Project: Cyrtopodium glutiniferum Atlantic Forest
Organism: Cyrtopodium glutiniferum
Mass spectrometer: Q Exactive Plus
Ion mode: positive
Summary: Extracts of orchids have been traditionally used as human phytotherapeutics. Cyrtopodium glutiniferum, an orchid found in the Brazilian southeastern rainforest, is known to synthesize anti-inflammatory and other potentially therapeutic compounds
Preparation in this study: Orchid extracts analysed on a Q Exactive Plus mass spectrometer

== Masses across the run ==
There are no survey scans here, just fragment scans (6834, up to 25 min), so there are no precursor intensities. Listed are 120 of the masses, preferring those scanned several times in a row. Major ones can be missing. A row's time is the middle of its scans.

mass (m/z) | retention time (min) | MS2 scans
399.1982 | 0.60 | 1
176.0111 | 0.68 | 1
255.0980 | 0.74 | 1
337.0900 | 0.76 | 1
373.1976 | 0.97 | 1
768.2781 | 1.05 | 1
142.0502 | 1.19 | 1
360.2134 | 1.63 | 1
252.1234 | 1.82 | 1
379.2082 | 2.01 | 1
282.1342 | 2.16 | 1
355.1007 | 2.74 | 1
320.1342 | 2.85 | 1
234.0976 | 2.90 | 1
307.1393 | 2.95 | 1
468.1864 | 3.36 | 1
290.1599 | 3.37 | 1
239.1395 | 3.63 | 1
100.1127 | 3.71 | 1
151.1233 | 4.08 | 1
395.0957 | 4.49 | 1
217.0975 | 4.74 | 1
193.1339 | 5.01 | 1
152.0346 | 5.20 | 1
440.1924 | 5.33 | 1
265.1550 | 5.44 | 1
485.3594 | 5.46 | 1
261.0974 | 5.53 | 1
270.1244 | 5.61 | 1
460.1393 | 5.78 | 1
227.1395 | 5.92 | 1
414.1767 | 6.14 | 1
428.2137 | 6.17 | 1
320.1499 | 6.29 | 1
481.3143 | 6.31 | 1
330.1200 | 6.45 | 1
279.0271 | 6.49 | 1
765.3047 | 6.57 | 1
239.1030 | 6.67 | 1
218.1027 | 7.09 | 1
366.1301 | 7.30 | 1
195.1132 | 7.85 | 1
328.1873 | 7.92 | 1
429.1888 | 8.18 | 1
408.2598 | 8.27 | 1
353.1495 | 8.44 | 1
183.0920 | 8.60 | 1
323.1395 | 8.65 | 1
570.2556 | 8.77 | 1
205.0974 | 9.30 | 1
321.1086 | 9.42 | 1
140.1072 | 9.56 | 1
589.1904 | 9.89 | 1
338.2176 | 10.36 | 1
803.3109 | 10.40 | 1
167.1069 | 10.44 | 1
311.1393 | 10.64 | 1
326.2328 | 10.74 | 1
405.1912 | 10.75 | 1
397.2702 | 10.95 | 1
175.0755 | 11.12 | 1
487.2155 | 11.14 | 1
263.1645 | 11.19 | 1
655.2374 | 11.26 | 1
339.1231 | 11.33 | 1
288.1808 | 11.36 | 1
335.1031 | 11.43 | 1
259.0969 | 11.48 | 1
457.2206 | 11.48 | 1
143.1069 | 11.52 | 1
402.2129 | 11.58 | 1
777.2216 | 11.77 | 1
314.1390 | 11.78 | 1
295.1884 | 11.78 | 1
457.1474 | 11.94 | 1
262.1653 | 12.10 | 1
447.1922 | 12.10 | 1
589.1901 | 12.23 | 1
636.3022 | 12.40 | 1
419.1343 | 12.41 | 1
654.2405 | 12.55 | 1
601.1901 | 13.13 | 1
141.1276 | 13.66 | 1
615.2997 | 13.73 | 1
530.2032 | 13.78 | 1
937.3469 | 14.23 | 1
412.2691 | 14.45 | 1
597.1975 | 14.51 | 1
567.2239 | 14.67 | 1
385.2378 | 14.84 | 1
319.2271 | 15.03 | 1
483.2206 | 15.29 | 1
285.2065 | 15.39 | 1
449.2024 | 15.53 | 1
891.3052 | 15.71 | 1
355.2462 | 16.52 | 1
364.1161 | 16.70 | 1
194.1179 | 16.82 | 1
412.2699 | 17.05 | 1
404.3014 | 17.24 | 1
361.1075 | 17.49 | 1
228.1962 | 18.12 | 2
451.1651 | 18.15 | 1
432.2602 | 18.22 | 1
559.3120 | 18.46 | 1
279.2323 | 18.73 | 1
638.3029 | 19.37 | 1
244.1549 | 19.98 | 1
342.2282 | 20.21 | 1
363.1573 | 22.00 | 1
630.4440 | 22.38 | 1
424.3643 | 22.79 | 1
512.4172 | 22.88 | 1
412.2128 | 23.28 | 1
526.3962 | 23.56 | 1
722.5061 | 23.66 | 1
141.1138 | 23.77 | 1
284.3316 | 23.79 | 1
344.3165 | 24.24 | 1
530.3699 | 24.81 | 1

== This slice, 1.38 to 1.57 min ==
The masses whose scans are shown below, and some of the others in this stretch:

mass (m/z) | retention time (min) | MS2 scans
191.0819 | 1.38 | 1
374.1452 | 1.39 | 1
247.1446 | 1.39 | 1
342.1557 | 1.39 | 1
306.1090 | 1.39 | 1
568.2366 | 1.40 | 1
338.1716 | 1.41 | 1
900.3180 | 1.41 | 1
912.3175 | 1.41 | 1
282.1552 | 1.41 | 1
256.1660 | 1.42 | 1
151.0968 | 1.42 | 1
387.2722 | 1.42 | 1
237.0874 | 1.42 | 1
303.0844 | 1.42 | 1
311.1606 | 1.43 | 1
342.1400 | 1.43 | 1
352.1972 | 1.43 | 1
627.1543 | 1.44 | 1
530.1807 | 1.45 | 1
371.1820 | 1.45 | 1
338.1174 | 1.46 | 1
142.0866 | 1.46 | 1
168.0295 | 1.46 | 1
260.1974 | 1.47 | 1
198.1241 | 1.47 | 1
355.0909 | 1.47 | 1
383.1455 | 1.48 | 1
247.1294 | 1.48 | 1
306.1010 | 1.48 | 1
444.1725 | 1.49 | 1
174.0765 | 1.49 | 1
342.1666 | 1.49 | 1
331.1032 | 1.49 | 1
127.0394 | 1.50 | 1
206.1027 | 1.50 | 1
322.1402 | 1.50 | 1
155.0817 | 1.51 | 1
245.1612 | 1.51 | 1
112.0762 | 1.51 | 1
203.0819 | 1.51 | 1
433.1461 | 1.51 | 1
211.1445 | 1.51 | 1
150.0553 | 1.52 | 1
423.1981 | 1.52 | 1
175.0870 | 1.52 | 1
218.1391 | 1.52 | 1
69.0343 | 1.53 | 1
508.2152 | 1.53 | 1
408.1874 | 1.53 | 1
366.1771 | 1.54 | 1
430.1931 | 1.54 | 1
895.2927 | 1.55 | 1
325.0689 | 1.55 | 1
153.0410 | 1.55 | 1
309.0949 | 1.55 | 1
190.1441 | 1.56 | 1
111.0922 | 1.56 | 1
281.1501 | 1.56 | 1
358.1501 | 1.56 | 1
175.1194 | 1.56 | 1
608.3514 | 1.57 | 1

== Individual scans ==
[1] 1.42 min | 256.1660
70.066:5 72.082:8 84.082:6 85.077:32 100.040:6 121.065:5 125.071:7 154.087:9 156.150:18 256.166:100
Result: Ion formula probably C12H22N3O3+. The call may need more than this one scan. Confidence 0.66.
Peak formulas, by exact mass:
  70.066 C4H8N+
  72.082 C4H10N+
  84.082 C5H10N+
  85.077 C4H9N2+
  100.040 C4H6NO2+
  121.065 C8H9O+
  125.071 C6H9N2O+
  154.087 C8H12NO2+
  156.150 C8H18N3+
  256.166 C12H22N3O3+ precursor

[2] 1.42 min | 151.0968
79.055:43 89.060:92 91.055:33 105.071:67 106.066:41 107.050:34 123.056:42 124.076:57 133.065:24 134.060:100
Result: Ion formula C6H15O4+; adduct and structure open. Another ion of the same compound would help confirm this.

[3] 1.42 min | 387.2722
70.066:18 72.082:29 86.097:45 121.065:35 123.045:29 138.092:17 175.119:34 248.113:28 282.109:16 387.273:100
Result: Likely formula C17H34N6O4 ([M+H]+, ion C17H35N6O4+). Confidence 0.99.
Peak formulas, by exact mass:
  70.066 C4H8N+
  72.082 C4H10N+
  86.097 C5H12N+
  121.065 C8H9O+
  123.045 C7H7O2+
  138.092 C8H12NO+
  175.119 C6H15N4O2+
  387.273 C17H35N6O4+ precursor

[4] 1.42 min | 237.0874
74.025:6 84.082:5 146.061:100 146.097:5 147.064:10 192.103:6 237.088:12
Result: Ion formula C11H13N2O4+; adduct and structure open. Confidence 0.99.
Peak formulas, by exact mass:
  74.025 C2H4NO2+
  84.082 C5H10N+
  146.061 C9H8NO+ loss of C2H5NO3
  146.097 C10H12N+ loss of CHNO4
  237.088 C11H13N2O4+ precursor
Structure candidates for C11H12N2O4 [M+H]+, most likely first:
  3-(3-hydroxy-2-oxo-2,3-dihydro-1H-indol-3-yl)-alanine, NC(CC1(O)C(=O)Nc2ccccc21)C(=O)O (0.34)
  O=C(O)C(Cc1c[nH]c2ccc(O)cc12)NO (0.06)
  Formylkynurenine, NC(CC(=O)c1ccccc1NC=O)C(=O)O (0.04)
  something else (0.56)

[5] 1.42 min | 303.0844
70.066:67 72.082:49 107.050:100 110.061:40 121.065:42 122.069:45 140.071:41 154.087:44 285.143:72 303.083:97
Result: Small ions: 154.087 C8H12NO2+, 140.071 C7H10NO2+, 121.065 C8H9O+, 110.061 C6H8NO+, 107.050 C7H7O+, 72.082 C4H10N+.

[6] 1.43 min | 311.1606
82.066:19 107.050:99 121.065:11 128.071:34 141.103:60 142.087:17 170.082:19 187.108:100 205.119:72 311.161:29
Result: Likely formula C15H22N2O5 ([M+H]+, ion C15H23N2O5+). Confidence 0.89.
Peak formulas, by exact mass:
  82.066 C5H8N+
  107.050 C7H7O+
  121.065 C8H9O+
  128.071 C6H10NO2+
  141.103 C7H13N2O+
  142.087 C7H12NO2+
  170.082 C8H12NO3+
  187.108 C8H15N2O3+
  205.119 C8H17N2O4+
  311.161 C15H23N2O5+ precursor

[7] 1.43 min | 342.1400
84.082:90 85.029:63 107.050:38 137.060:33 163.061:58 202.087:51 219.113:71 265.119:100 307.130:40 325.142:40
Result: Ion formula probably C12H24NO10+. The call may need more than this one scan. Confidence 0.73.
Peak formulas, by exact mass:
  85.029 C4H5O2+
  107.050 C7H7O+
  137.060 C8H9O2+
  163.061 C6H11O5+

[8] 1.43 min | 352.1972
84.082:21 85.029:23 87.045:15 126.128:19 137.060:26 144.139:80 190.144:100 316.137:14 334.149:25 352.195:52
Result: Neutral losses: C6H10O5 to 190.144. Formula candidates: C15H30NO8+ 0.81. Under C15H30NO8+: peaks explained: 190.144 C9H20NO3+, 137.060 C8H9O2+, 87.045 C4H7O2+, 85.029 C4H5O2+.

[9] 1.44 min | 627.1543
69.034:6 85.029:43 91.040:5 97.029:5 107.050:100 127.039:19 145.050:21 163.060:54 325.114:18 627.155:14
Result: Formula candidates: C25H32NaO17+ 0.61; C20H36O20P+ 0.30. The first would be C25H32O17 as [M+Na]+. Under C25H32NaO17+: fragment formulas: 325.114 C12H21O10+, 163.060 C6H11O5+, 145.050 C6H9O4+, 127.039 C6H7O3+, 107.050 C7H7O+, 97.029 C5H5O2+, 91.040 C3H7O3+, 85.029 C4H5O2+, 69.034 C4H5O+.

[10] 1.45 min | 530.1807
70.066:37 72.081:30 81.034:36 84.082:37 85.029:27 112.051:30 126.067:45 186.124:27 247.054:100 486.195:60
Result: Small ions: 126.067 C5H8N3O+, 112.051 C4H6N3O+, 85.029 C4H5O2+, 84.082 C5H10N+, 81.034 C5H5O+, 72.081 C4H10N+, 70.066 C4H8N+.

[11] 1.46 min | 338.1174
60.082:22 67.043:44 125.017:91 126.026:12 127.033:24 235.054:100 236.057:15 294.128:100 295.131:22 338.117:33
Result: Neutral losses: CO2 to 294.128. Formula candidates: C15H20N3O4S+ 0.47.

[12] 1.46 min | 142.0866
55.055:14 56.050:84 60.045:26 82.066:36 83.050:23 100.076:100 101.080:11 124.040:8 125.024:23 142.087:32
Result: Ion formula C7H12NO2+; adduct and structure open. Confidence 1.00.
Peak formulas, by exact mass:
  55.055 C4H7+ loss of C3H5NO2
  56.050 C3H6N+ loss of C4H6O2
  60.045 C2H6NO+ loss of C5H6O
  82.066 C5H8N+ loss of C2H4O2
  83.050 C5H7O+ loss of C2H5NO
  100.076 C5H10NO+ loss of C2H2O
  142.087 C7H12NO2+ precursor

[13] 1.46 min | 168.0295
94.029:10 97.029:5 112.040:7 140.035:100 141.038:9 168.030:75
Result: Tentatively 2,6-Pyridinedicarboxylic acid, O=C(O)c1cccc(C(=O)O)n1 (C7H5NO4, [M+H]+). Confidence 0.51.
Peak formulas, by exact mass:
  94.029 C5H4NO+ loss of C2H2O3
  97.029 C5H5O2+ loss of C2HNO2
  112.040 C5H6NO2+ loss of C2O2
  140.035 C6H6NO3+ loss of CO
  168.030 C7H6NO4+ precursor
Structure candidates for C7H5NO4 [M+H]+, most likely first:
  2,6-Pyridinedicarboxylic acid, O=C(O)c1cccc(C(=O)O)n1 (0.51)
  6-formyl-5-hydroxypyridine-2-carboxylic acid, O=Cc1nc(C(=O)O)ccc1O (0.05)
  6-formyl-4-oxo-1H-pyridine-2-carboxylic acid, O=Cc1cc(=O)cc(C(=O)O)[nH]1 (0.03)
  something else (0.41)

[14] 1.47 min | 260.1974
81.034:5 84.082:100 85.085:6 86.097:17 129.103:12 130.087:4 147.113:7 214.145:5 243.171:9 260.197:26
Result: Tentatively H-Lys-Leu-OH, CC(C)CC(NC(=O)C(N)CCCCN)C(=O)O or a related isomer (C12H25N3O3, [M+H]+). Confidence 0.56.
Peak formulas, by exact mass:
  81.034 C5H5O+
  84.082 C5H10N+
  86.097 C5H12N+
  129.103 C6H13N2O+
  130.087 C6H12NO2+
  147.113 C6H15N2O2+
  214.145 C11H20NO3+ loss of CH6N2
  243.171 C12H23N2O3+ loss of NH3
  260.197 C12H26N3O3+ precursor

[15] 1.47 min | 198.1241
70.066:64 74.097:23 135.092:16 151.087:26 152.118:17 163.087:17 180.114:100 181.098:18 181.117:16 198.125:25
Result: Ion formula C9H16N3O2+; adduct and structure open. Confidence 0.99.
Peak formulas, by exact mass:
  70.066 C4H8N+
  74.097 C4H12N+
  135.092 C8H11N2+ loss of CH5NO2
  151.087 C8H11N2O+ loss of CH5NO
  152.118 C8H14N3+ loss of CH2O2
  163.087 C9H11N2O+ loss of H2O + NH3
  180.114 C9H14N3O+ loss of H2O
  181.098 C9H13N2O2+ loss of NH3
  198.125 C9H16N3O2+ precursor

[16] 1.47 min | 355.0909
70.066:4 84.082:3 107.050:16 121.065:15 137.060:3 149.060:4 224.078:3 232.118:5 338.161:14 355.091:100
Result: Small ions: 121.065 C8H9O+, 107.050 C7H7O+, 84.082 C5H10N+, 70.066 C4H8N+.

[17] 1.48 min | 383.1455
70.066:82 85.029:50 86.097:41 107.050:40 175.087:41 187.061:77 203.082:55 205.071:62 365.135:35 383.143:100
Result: Neutral losses: C6H12O6 to 203.082. Small ions: 107.050 C7H7O+, 86.097 C5H12N+, 85.029 C4H5O2+.

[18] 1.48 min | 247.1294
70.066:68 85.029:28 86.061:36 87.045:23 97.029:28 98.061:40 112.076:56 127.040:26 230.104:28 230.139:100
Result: Ion formula probably C10H19N2O5+. Confidence 0.89.
Peak formulas, by exact mass:
  70.066 C4H8N+
  85.029 C4H5O2+
  86.061 C4H8NO+
  87.045 C4H7O2+
  97.029 C5H5O2+
  98.061 C5H8NO+
  112.076 C6H10NO+
  127.040 C6H7O3+
  230.104 C10H16NO5+ loss of NH3

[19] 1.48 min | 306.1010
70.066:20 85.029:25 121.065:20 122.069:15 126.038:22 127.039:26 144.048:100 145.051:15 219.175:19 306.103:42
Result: Likely formula C12H19NO6S ([M+H]+, ion C12H20NO6S+). Confidence 0.85.
Peak formulas, by exact mass:
  70.066 C4H8N+
  85.029 C4H5O2+
  121.065 C8H9O+
  126.038 C6H8NS+
  127.039 C6H7O3+
  144.048 C6H10NOS+
  306.103 C12H20NO6S+ precursor
Structure candidates for C12H19NO6S [M+H]+, most likely first:
  Cc1ncsc1CCOC1OC(CO)C(O)C(O)C1O (in silico) (0.19)
  something else (0.81)

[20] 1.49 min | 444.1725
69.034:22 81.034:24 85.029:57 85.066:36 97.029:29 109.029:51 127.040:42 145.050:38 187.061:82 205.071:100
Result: Likely formula C16H26O13 ([M+NH4]+, ion C16H30NO13+). Confidence 0.98.
Peak formulas, by exact mass:
  69.034 C4H5O+
  81.034 C5H5O+
  85.029 C4H5O2+
  85.066 C5H9O+
  97.029 C5H5O2+
  109.029 C6H5O2+
  127.040 C6H7O3+
  145.050 C6H9O4+
  187.061 C8H11O5+
  205.071 C8H13O6+
Structure candidates for C16H26O13 [M+NH4]+, most likely first:
  CC(=O)OCC1OC(OC2OC(COC(C)=O)C(O)C(O)C2O)C(O)C(O)C1O (0.10)
  CC(=O)OCC1OC(OC2C(COC(C)=O)OC(O)C(O)C2O)C(O)C(O)C1O (0.05)
  6',6''-diacetyl-beta-sophorose, CC(=O)OCC1OC(OC2C(O)OC(COC(C)=O)C(O)C2O)C(O)C(O)C1O (0.04)
  something else (0.81)

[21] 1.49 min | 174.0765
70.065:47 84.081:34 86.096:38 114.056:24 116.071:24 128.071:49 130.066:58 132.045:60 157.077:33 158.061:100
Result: Likely formula C7H11NO4 ([M+H]+, ion C7H12NO4+). Confidence 0.82.
Peak formulas, by exact mass:
  70.065 C4H8N+
  84.081 C5H10N+ loss of C2H2O4
  86.096 C5H12N+ loss of C2O4
  114.056 C5H8NO2+ loss of C2H4O2
  116.071 C5H10NO2+ loss of C2H2O2
  128.071 C6H10NO2+ loss of CH2O2

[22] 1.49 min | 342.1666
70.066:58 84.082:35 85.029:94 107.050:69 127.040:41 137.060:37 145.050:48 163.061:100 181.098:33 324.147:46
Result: Ion formula probably C15H24N3O6+. Confidence 0.59.
Peak formulas, by exact mass:
  70.066 C4H8N+
  84.082 C5H10N+
  85.029 C4H5O2+
  107.050 C7H7O+
  127.040 C6H7O3+
  137.060 C8H9O2+
  145.050 C6H9O4+
  163.061 C6H11O5+
  181.098 C9H13N2O2+

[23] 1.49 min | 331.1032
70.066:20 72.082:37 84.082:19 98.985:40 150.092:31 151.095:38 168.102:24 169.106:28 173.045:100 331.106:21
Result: Small ions: 150.092 C9H12NO+, 84.082 C5H10N+, 72.082 C4H10N+.

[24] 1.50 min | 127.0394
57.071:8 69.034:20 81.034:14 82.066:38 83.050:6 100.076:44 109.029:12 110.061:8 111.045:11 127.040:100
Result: Ion formula C6H7O3+; adduct and structure open. A better scan would help confirm this.

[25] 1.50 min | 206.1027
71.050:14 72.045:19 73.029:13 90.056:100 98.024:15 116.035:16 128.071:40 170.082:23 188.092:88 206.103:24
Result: Likely formula C8H15NO5 ([M+H]+, ion C8H16NO5+). Confidence 0.99. Likely class: Carboxylic acids and derivatives.
Peak formulas, by exact mass:
  71.050 C4H7O+
  72.045 C3H6NO+
  73.029 C3H5O2+
  90.056 C3H8NO2+
  98.024 C4H4NO2+
  116.035 C4H6NO3+ loss of C4H10O2
  128.071 C6H10NO2+ loss of C2H6O3
  170.082 C8H12NO3+ loss of 2 H2O
  188.092 C8H14NO4+ loss of H2O
  206.103 C8H16NO5+ precursor
Structure candidates for C8H15NO5 [M+H]+, most likely first:
  3-[(2,3-dihydroxy-3-methylbutanoyl)amino]propanoic acid, CC(C)(O)C(O)C(=O)NCCC(=O)O (0.12)
  3-[(2,4-dihydroxy-3-methylbutanoyl)amino]propanoic acid, CC(CO)C(O)C(=O)NCCC(=O)O (0.05)
  something else (0.83)

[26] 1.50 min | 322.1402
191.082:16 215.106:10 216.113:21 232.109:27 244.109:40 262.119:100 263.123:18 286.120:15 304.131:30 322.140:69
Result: Likely formula C15H19N3O5 ([M+H]+, ion C15H20N3O5+). Confidence 0.84.
Peak formulas, by exact mass:
  191.082 C10H11N2O2+
  215.106 C12H13N3O+•
  216.113 C12H14N3O+
  232.109 C12H14N3O2+ loss of C3H6O3
  244.109 C13H14N3O2+ loss of C2H6O3
  262.119 C13H16N3O3+ loss of C2H4O2
  286.120 C15H16N3O3+ loss of 2 H2O
  304.131 C15H18N3O4+ loss of H2O
  322.140 C15H20N3O5+ precursor

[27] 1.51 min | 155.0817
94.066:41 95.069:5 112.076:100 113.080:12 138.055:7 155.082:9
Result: Likely formula C7H10N2O2 ([M+H]+, ion C7H11N2O2+). Confidence 0.80.
Peak formulas, by exact mass:
  94.066 C6H8N+ loss of CH3NO2
  112.076 C6H10NO+ loss of HNCO
  138.055 C7H8NO2+ loss of NH3
  155.082 C7H11N2O2+ precursor

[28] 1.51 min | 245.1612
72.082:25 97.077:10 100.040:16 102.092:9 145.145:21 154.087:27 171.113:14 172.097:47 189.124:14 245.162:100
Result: Likely formula C10H20N4O3 ([M+H]+, ion C10H21N4O3+). Confidence 0.94.
Peak formulas, by exact mass:
  72.082 C4H10N+
  97.077 C5H9N2+
  100.040 C4H6NO2+
  102.092 C5H12NO+
  145.145 C6H17N4+
  154.087 C8H12NO2+ loss of C2H9N3O
  171.113 C8H15N2O2+ loss of C2H6N2O
  172.097 C8H14NO3+ loss of C2H7N3
  189.124 C8H17N2O3+ loss of C2H4N2
  245.162 C10H21N4O3+ precursor

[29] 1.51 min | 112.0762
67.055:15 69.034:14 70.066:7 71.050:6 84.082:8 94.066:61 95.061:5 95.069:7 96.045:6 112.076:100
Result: Likely formula C6H9NO ([M+H]+, ion C6H10NO+). Confidence 0.77.
Peak formulas, by exact mass:
  67.055 C5H7+ loss of CH3NO
  69.034 C4H5O+ loss of C2H5N
  70.066 C4H8N+ loss of C2H2O
  71.050 C4H7O+ loss of C2H3N
  84.082 C5H10N+ loss of CO
  94.066 C6H8N+ loss of H2O
  96.045 C5H6NO+ loss of CH4
  112.076 C6H10NO+ precursor
Structure candidates for C6H9NO [M+H]+, most likely first:
  5-imino-4-methylpent-3-en-2-one, CC(=O)C=C(C)C=N (0.08)
  5-iminohex-3-en-2-one, CC(=N)C=CC(C)=O (0.08)
  something else (0.84)

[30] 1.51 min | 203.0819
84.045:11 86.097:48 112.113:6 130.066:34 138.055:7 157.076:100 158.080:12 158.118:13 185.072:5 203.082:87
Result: Ion formula C11H11N2O2+; adduct and structure open. Confidence 1.00.
Peak formulas, by exact mass:
  84.045 C4H6NO+
  130.066 C9H8N+ loss of C2H3NO2
  138.055 C7H8NO2+ loss of C4H3N
  157.076 C10H9N2+ loss of CH2O2
  185.072 C11H9N2O+ loss of H2O
  203.082 C11H11N2O2+ precursor
Structure candidates for C11H10N2O2 [M+H]+, most likely first:
  Imino-tryptophan, N=C(Cc1c[nH]c2ccccc12)C(=O)O (0.07)
  1,2,3,6-tetrahydropyrrolo[3,2-e]indole-2-carboxylic acid, O=C(O)C1Cc2c(ccc3[nH]ccc23)N1 (0.04)
  something else (0.89)

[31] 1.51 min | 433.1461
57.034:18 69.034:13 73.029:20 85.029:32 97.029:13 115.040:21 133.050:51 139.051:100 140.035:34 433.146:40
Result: Ion formula probably C17H25N2O11+. Confidence 0.65.
Peak formulas, by exact mass:
  57.034 C3H5O+
  69.034 C4H5O+
  73.029 C3H5O2+
  85.029 C4H5O2+
  97.029 C5H5O2+
  115.040 C5H7O3+
  133.050 C5H9O4+
  139.051 C6H7N2O2+
  140.035 C6H6NO3+
  433.146 C17H25N2O11+ precursor

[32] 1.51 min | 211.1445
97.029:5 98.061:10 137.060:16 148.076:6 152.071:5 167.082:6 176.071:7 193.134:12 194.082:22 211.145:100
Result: Ion formula probably C11H19N2O2+. Confidence 0.85.
Peak formulas, by exact mass:
  97.029 C5H5O2+
  98.061 C5H8NO+
  137.060 C8H9O2+ loss of C3H10N2
  148.076 C9H10NO+
  152.071 C8H10NO2+ loss of C3H9N
  167.082 C8H11N2O2+ loss of C3H8
  193.134 C11H17N2O+ loss of H2O
  211.145 C11H19N2O2+ precursor

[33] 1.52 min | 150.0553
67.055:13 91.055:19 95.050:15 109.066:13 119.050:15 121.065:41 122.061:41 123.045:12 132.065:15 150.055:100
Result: Ion formula probably C8H8NO2+.

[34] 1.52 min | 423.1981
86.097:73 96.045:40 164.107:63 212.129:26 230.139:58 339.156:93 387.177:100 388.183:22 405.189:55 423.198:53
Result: Likely formula C17H30N2O10 ([M+H]+, ion C17H31N2O10+). Confidence 0.93.
Peak formulas, by exact mass:
  86.097 C5H12N+
  96.045 C5H6NO+
  164.107 C10H14NO+
  212.129 C11H18NO3+
  230.139 C11H20NO4+
  339.156 C16H23N2O6+
  387.177 C17H27N2O8+ loss of 2 H2O
  405.189 C17H29N2O9+ loss of H2O
  423.198 C17H31N2O10+ precursor
Structure candidates for C17H30N2O10 [M+H]+, most likely first:
  N-Fructosyl isoleucylglutamate, CCC(C)C(NCC1(O)OCC(O)C(O)C1O)C(=O)NC(CCC(=O)O)C(=O)O (0.14)
  CC(C)CC(NCC(=O)C(O)C(O)C(O)CO)C(=O)NC(CCC(=O)O)C(=O)O (in silico) (0.10)
  something else (0.76)

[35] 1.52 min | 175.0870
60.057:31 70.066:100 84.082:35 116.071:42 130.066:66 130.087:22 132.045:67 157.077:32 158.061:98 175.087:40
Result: Ion formula probably C10H11N2O+. Confidence 0.79.
Peak formulas, by exact mass:
  70.066 C4H8N+
  130.066 C9H8N+ loss of CH3NO
  132.045 C8H6NO+ loss of C2H5N
  157.077 C10H9N2+ loss of H2O
  158.061 C10H8NO+ loss of NH3
  175.087 C10H11N2O+ precursor

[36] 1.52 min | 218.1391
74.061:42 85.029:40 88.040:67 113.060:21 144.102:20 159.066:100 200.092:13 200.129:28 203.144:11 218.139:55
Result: Ion formula C10H20NO4+; adduct and structure open. Confidence 1.00.
Peak formulas, by exact mass:
  74.061 C3H8NO+
  85.029 C4H5O2+
  88.040 C3H6NO2+
  113.060 C6H9O2+
  144.102 C7H14NO2+ loss of C3H6O2
  159.066 C7H11O4+ loss of C3H9N
  200.129 C10H18NO3+ loss of H2O
  218.139 C10H20NO4+ precursor

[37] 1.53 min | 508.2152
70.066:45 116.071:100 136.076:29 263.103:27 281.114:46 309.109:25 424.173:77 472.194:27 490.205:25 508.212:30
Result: Likely formula C20H33N3O12 ([M+H]+, ion C20H34N3O12+). Confidence 0.82.
Peak formulas, by exact mass:
  70.066 C4H8N+
  116.071 C5H10NO2+
  136.076 C8H10NO+
  263.103 C13H15N2O4+
  281.114 C13H17N2O5+
  424.173 C19H26N3O8+
  472.194 C20H30N3O10+ loss of 2 H2O
  490.205 C20H32N3O11+ loss of H2O
  508.212 C20H34N3O12+ precursor
Structure candidates for C20H33N3O12 [M+H]+, most likely first:
  CC(O)C(NCC(=O)C(O)C(O)C(O)CO)C(=O)NC(CCC(=O)O)C(=O)N1CCCC1C(=O)O (in silico) (0.05)
  CC(O)C(NC(=O)C(CCC(=O)O)NCC(=O)C(O)C(O)C(O)CO)C(=O)N1CCCC1C(=O)O (in silico) (0.05)
  something else (0.90)

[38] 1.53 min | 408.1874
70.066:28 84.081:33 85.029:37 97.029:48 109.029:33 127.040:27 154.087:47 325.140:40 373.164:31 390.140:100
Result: Ion formula C17H30NO10+; adduct and structure open. A better scan would help confirm this. Confidence 0.96.
Peak formulas, by exact mass:
  85.029 C4H5O2+
  97.029 C5H5O2+
  109.029 C6H5O2+
  127.040 C6H7O3+
  154.087 C8H12NO2+

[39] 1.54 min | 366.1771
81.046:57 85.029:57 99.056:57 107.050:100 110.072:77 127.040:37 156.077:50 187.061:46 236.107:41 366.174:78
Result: Small ions: 156.077 C6H10N3O2+, 127.040 C6H7O3+, 110.072 C5H8N3+, 107.050 C7H7O+, 99.056 C4H7N2O+, 85.029 C4H5O2+, 81.046 C4H5N2+. Formula candidates: C16H24N5O5+ 0.29.

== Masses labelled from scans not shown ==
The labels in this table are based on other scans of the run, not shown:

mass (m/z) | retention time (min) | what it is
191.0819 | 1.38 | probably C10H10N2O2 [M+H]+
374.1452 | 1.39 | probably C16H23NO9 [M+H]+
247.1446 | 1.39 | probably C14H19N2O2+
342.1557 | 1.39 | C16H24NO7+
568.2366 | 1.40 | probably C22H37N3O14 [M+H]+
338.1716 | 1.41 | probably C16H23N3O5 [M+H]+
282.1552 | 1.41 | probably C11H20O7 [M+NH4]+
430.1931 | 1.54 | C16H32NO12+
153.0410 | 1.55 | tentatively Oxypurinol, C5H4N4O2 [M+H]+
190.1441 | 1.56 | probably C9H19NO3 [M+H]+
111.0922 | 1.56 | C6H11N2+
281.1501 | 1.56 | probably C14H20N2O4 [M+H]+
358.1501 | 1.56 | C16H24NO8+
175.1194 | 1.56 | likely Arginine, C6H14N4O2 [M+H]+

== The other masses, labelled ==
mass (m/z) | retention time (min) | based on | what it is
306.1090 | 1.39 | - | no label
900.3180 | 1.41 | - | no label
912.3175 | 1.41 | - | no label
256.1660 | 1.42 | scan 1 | tentatively C12H22N3O3+
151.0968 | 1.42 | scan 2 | probably C6H15O4+
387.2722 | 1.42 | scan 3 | probably C17H34N6O4 [M+H]+
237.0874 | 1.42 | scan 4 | C11H13N2O4+
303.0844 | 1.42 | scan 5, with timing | probably [M+K]+ of the molecule that gives 282.1552 (C11H20O7)
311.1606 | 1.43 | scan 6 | probably C15H22N2O5 [M+H]+
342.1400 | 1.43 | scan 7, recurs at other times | tentatively C12H24NO10+ (perhaps background, or a peak's tail)
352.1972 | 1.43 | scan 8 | no label
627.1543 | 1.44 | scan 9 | no label
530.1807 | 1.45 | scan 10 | no label
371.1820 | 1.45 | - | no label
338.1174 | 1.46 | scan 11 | no label
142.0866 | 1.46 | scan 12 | C7H12NO2+
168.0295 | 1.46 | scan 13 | tentatively 2,6-Pyridinedicarboxylic acid, C7H5NO4 [M+H]+
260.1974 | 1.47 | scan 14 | tentatively H-Lys-Leu-OH or an isomer, C12H25N3O3 [M+H]+
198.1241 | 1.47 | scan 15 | C9H16N3O2+
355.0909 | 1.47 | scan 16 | no label
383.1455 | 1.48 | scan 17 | no label
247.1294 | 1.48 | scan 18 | tentatively C10H19N2O5+
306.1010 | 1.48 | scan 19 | probably C12H19NO6S [M+H]+
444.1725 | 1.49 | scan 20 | probably C16H26O13 [M+NH4]+
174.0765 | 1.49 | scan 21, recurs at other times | probably C7H11NO4 [M+H]+ (perhaps background, or a peak's tail)
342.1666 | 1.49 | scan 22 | tentatively C15H24N3O6+
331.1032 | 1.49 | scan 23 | no label
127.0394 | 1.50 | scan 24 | probably C6H7O3+
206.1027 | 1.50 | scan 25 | probably C8H15NO5 [M+H]+
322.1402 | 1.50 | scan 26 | probably C15H19N3O5 [M+H]+
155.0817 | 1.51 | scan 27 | probably C7H10N2O2 [M+H]+
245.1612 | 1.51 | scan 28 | probably C10H20N4O3 [M+H]+
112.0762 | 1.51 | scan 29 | probably C6H9NO [M+H]+
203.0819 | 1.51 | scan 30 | C11H11N2O2+
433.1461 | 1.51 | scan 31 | tentatively C17H25N2O11+
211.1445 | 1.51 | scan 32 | tentatively C11H19N2O2+
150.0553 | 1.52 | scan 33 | tentatively C8H8NO2+
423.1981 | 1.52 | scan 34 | probably C17H30N2O10 [M+H]+
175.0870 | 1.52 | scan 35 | tentatively C10H11N2O+
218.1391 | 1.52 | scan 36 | C10H20NO4+
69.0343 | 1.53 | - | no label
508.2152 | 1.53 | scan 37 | probably C20H33N3O12 [M+H]+
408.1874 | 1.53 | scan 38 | probably C17H30NO10+
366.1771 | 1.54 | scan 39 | no label
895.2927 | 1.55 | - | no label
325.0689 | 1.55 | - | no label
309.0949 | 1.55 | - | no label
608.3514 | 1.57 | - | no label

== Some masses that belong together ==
- At 1.41 min, 2 masses probably come from one molecule, C11H20O7: 282.1552 [M+NH4]+ and 303.0844 [M+K]+.